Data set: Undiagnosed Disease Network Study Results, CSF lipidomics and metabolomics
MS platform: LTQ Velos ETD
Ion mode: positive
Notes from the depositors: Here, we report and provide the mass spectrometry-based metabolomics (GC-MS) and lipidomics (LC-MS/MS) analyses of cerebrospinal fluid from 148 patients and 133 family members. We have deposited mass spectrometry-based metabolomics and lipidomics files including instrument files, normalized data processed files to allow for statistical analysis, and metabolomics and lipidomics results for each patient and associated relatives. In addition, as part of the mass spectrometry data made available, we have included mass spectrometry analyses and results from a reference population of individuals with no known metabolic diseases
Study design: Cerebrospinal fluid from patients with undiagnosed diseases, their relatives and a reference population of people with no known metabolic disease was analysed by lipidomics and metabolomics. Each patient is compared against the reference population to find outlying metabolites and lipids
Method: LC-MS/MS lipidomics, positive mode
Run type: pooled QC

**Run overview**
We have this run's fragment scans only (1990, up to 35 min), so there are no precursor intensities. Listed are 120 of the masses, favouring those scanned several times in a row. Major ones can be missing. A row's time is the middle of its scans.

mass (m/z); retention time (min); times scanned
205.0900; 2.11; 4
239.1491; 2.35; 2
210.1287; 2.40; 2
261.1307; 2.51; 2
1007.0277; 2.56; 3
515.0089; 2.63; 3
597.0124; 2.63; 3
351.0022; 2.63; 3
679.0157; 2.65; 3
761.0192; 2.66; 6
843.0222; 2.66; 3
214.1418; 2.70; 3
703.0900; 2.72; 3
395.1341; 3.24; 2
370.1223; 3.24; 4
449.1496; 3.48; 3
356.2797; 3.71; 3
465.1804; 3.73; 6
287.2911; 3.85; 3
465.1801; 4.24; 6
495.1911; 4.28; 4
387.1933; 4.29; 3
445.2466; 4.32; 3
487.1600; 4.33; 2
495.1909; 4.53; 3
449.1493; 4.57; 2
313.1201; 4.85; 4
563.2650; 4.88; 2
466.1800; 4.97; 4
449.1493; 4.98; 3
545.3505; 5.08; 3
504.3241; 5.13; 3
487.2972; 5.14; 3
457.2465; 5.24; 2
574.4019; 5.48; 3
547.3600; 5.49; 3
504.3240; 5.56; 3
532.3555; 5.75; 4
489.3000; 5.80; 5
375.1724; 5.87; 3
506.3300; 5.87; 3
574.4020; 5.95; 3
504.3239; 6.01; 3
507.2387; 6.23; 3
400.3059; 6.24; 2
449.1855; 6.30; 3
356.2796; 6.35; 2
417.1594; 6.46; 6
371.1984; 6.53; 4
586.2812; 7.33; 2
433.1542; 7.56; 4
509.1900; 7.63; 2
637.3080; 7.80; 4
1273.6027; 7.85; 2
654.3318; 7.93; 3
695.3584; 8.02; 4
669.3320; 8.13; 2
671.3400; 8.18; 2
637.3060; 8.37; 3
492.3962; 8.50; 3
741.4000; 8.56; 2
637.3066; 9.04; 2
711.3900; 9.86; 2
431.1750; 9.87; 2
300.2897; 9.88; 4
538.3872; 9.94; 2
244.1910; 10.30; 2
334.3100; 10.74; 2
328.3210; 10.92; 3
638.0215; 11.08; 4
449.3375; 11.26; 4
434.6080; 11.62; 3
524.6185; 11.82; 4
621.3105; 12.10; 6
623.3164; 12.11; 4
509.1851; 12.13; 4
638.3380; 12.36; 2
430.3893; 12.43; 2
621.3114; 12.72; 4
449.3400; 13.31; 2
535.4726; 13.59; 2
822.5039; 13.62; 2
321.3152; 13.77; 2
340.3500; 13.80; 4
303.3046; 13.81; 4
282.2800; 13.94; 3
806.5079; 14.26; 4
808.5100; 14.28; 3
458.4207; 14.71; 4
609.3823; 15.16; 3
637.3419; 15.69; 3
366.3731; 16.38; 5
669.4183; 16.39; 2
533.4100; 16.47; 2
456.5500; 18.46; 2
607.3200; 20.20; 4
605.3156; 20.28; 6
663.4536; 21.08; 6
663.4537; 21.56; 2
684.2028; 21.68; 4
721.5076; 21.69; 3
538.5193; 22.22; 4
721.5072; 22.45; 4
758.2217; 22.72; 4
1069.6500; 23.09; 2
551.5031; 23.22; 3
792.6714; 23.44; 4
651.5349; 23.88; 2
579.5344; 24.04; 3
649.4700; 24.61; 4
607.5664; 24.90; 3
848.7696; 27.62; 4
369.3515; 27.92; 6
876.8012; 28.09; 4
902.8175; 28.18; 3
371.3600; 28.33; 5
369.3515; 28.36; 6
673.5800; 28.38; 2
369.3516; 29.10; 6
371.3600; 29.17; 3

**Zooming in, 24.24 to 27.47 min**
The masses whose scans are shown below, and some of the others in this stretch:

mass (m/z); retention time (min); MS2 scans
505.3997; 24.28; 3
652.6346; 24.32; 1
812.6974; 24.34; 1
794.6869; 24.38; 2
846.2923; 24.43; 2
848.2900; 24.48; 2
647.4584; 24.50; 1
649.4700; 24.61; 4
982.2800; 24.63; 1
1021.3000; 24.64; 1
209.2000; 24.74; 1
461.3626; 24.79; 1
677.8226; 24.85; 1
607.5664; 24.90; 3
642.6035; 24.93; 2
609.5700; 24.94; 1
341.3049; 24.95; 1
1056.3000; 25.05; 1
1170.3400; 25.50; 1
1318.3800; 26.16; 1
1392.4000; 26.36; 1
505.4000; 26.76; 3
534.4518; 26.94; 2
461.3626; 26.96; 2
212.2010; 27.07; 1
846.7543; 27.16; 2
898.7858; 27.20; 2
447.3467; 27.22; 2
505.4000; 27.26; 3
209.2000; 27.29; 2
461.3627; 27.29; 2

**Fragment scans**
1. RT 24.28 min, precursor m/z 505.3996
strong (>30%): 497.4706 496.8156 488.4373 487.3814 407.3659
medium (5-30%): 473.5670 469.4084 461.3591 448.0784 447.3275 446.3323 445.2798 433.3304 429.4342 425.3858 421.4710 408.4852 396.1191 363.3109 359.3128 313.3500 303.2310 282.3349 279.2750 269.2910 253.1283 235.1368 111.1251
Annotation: Best ion formula, uncertain: C30H53N2O4+. This scan alone may not settle the call.

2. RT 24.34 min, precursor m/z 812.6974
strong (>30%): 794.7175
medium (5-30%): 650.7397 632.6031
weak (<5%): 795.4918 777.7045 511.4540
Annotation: Best ion formula, uncertain: C48H94NO8+. This scan alone may not settle the call. Much of the strong signal is not assigned to this ion.

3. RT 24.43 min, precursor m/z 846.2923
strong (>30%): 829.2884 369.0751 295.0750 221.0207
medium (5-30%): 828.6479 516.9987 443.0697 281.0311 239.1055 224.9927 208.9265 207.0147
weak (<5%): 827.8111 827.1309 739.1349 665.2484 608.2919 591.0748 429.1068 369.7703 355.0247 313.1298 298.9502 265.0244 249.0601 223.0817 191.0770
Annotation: Likely siloxane background ion. This scan alone may not settle the call. (p = 0.93)

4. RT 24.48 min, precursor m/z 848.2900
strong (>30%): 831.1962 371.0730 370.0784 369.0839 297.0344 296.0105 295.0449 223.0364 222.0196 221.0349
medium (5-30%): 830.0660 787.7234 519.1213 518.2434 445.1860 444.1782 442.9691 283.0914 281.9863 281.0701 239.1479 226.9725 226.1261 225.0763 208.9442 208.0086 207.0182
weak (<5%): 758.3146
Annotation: Likely siloxane background ion. This scan alone may not settle the call. (p = 0.93)

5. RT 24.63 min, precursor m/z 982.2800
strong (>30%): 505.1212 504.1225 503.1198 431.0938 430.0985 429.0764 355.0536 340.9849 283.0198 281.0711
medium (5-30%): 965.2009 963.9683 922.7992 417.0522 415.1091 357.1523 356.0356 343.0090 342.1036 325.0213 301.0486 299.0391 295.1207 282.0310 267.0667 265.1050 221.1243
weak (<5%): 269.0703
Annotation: Likely siloxane background ion. This scan alone may not settle the call. (p = 0.93)

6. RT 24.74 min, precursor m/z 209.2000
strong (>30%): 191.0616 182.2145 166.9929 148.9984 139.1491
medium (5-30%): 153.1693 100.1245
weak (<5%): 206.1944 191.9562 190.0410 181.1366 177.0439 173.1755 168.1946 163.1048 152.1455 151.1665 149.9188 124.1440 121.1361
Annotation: Likely siloxane background ion. This scan alone may not settle the call. (p = 0.90)

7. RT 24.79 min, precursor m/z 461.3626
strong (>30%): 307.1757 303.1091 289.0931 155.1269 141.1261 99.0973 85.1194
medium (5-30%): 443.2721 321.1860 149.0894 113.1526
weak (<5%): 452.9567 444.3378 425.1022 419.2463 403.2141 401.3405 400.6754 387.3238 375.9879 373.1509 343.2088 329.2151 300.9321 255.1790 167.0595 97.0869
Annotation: Ion formula C29H49O4+; adduct and structure open. This scan alone may not settle the call. Much of the strong signal is not assigned to this ion.

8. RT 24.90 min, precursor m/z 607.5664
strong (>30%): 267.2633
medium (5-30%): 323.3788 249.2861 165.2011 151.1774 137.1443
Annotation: Ion formula C39H75O4+; adduct and structure open. This scan alone may not settle the call.

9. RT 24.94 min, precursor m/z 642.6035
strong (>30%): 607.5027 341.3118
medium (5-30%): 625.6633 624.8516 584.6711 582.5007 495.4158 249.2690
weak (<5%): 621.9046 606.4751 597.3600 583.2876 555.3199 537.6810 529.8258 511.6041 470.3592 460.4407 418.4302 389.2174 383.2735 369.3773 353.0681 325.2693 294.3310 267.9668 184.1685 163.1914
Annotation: Best ion formula, uncertain: C39H80NO5+.

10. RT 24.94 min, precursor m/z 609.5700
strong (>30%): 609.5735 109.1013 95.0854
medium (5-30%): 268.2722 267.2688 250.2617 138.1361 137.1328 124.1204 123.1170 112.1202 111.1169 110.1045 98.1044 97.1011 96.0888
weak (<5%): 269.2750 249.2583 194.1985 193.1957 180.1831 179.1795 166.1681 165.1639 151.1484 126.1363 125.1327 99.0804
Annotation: By mass alone: 151.1484 C11H19+, 137.1328 C10H17+, 125.1327 C9H17+, 123.1170 C9H15+, 111.1169 C8H15+, 109.1013 C8H13+, 97.1011 C7H13+, 95.0854 C7H11+. Ranked ion formulas (unconfirmed): C41H73N2O+ 0.14. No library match.

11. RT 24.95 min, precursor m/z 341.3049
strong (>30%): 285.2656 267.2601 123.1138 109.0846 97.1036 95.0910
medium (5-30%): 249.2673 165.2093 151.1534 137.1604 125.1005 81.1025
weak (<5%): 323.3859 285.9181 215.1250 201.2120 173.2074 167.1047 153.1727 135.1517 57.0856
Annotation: Ion formula C21H41O3+; adduct and structure open. This scan alone may not settle the call.

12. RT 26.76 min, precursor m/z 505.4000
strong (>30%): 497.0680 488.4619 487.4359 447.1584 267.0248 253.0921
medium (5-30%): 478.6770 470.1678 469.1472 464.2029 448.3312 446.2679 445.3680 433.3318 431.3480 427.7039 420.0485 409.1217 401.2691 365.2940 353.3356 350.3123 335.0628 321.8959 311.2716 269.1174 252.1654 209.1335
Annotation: Best ion formula, uncertain: C30H53N2O4+. This scan alone may not settle the call.

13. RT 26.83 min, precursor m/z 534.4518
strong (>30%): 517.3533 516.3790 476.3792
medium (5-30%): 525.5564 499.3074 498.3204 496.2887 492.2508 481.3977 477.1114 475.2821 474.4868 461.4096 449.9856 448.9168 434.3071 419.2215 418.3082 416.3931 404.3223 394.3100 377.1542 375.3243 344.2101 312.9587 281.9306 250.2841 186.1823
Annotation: Best ion formula, uncertain: C33H60NO4+. This scan alone may not settle the call.

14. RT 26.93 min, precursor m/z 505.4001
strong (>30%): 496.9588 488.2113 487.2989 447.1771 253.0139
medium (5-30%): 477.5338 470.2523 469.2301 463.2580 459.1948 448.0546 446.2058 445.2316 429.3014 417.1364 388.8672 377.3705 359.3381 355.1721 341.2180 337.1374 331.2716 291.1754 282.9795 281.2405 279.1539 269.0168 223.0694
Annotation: Best ion formula, uncertain: C30H53N2O4+. This scan alone may not settle the call.

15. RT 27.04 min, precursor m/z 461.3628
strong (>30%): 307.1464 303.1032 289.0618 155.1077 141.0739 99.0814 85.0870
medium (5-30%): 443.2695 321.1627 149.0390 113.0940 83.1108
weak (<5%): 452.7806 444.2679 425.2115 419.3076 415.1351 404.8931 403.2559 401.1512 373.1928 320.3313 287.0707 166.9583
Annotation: Best ion formula, uncertain: C29H49O4+. This ion alone may not settle the call. Much of the strong signal is not assigned to this ion.

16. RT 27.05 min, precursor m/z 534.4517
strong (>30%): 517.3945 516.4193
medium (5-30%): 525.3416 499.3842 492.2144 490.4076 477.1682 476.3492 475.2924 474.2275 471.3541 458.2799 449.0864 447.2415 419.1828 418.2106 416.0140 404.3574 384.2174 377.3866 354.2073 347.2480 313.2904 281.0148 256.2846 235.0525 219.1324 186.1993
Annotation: Best ion formula, uncertain: C33H60NO4+.

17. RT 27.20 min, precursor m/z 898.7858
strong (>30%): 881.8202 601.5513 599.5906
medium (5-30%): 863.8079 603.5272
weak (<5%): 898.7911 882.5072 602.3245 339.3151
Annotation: Ion formula C57H104NO6+; adduct and structure open. This scan alone may not settle the call.

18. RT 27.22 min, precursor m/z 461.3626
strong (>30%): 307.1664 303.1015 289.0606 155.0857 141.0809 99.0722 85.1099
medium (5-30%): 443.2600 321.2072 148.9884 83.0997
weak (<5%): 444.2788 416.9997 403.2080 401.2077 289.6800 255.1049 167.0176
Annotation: Best ion formula, uncertain: C29H49O4+. This ion alone may not settle the call. Much of the strong signal is not assigned to this ion.

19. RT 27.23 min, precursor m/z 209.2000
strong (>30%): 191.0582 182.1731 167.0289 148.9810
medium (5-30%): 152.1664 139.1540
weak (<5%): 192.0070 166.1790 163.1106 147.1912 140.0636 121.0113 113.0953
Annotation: Likely siloxane background ion. This scan alone may not settle the call. (p = 0.90)

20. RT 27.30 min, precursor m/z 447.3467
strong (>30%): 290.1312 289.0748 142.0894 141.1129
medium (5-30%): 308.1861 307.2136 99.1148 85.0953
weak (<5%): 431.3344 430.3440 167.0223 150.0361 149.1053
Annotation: Best ion formula, uncertain: C28H47O4+. This scan alone may not settle the call. Much of the strong signal is not assigned to this ion.

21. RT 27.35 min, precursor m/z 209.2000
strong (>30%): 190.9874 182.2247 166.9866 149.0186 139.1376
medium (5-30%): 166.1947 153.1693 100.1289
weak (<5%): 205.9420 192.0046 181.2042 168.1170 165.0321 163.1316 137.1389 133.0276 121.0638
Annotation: Likely siloxane background ion. This scan alone may not settle the call. (p = 0.86)

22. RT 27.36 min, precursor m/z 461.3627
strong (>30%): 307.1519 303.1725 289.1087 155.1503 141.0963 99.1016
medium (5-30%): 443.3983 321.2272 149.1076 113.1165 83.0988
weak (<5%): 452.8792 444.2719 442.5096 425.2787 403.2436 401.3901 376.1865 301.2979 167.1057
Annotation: Best ion formula, uncertain: C29H49O4+. This ion alone may not settle the call. Much of the strong signal is not assigned to this ion.

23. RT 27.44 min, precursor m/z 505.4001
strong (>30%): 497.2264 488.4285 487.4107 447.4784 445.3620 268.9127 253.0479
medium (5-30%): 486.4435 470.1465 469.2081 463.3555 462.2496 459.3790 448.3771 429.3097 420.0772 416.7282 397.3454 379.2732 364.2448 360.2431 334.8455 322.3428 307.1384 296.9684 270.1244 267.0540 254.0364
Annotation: Best ion formula, uncertain: C30H53N2O4+. This scan alone may not settle the call. Much of the strong signal is not assigned to this ion.

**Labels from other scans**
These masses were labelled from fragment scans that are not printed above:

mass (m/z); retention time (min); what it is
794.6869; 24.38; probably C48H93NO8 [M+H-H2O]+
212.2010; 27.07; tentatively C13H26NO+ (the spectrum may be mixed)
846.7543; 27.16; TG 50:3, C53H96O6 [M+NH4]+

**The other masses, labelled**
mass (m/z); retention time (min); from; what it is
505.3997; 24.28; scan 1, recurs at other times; tentatively C30H53N2O4+ (perhaps background, or a peak's tail)
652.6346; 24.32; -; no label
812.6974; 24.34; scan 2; tentatively C48H94NO8+ (the spectrum may be mixed)
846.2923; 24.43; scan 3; probably a siloxane background ion
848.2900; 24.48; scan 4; probably a siloxane background ion
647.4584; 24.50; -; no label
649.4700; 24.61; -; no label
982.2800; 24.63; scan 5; probably a siloxane background ion
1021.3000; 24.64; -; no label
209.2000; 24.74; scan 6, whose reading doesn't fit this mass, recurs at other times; no label (perhaps background, or a peak's tail)
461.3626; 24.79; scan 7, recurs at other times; probably C29H49O4+ (the spectrum may be mixed) (perhaps background, or a peak's tail)
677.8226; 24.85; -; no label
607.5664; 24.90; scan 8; probably C39H75O4+
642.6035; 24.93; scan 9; tentatively C39H80NO5+
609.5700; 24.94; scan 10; no label
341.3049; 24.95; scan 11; probably C21H41O3+
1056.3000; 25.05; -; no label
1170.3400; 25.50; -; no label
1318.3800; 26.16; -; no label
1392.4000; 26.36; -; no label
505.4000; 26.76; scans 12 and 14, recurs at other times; tentatively C30H53N2O4+ (perhaps background, or a peak's tail)
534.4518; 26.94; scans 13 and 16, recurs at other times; tentatively C33H60NO4+ (perhaps background, or a peak's tail)
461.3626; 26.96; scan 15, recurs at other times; tentatively C29H49O4+ (the spectrum may be mixed) (perhaps background, or a peak's tail)
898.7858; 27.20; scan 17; probably C57H104NO6+
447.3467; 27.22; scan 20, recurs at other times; tentatively C28H47O4+ (the spectrum may be mixed) (perhaps background, or a peak's tail)
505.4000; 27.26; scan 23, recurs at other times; tentatively C30H53N2O4+ (the spectrum may be mixed) (perhaps background, or a peak's tail)
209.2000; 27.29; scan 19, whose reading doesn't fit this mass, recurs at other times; no label (perhaps background, or a peak's tail)
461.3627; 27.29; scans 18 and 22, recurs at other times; tentatively C29H49O4+ (the spectrum may be mixed) (perhaps background, or a peak's tail)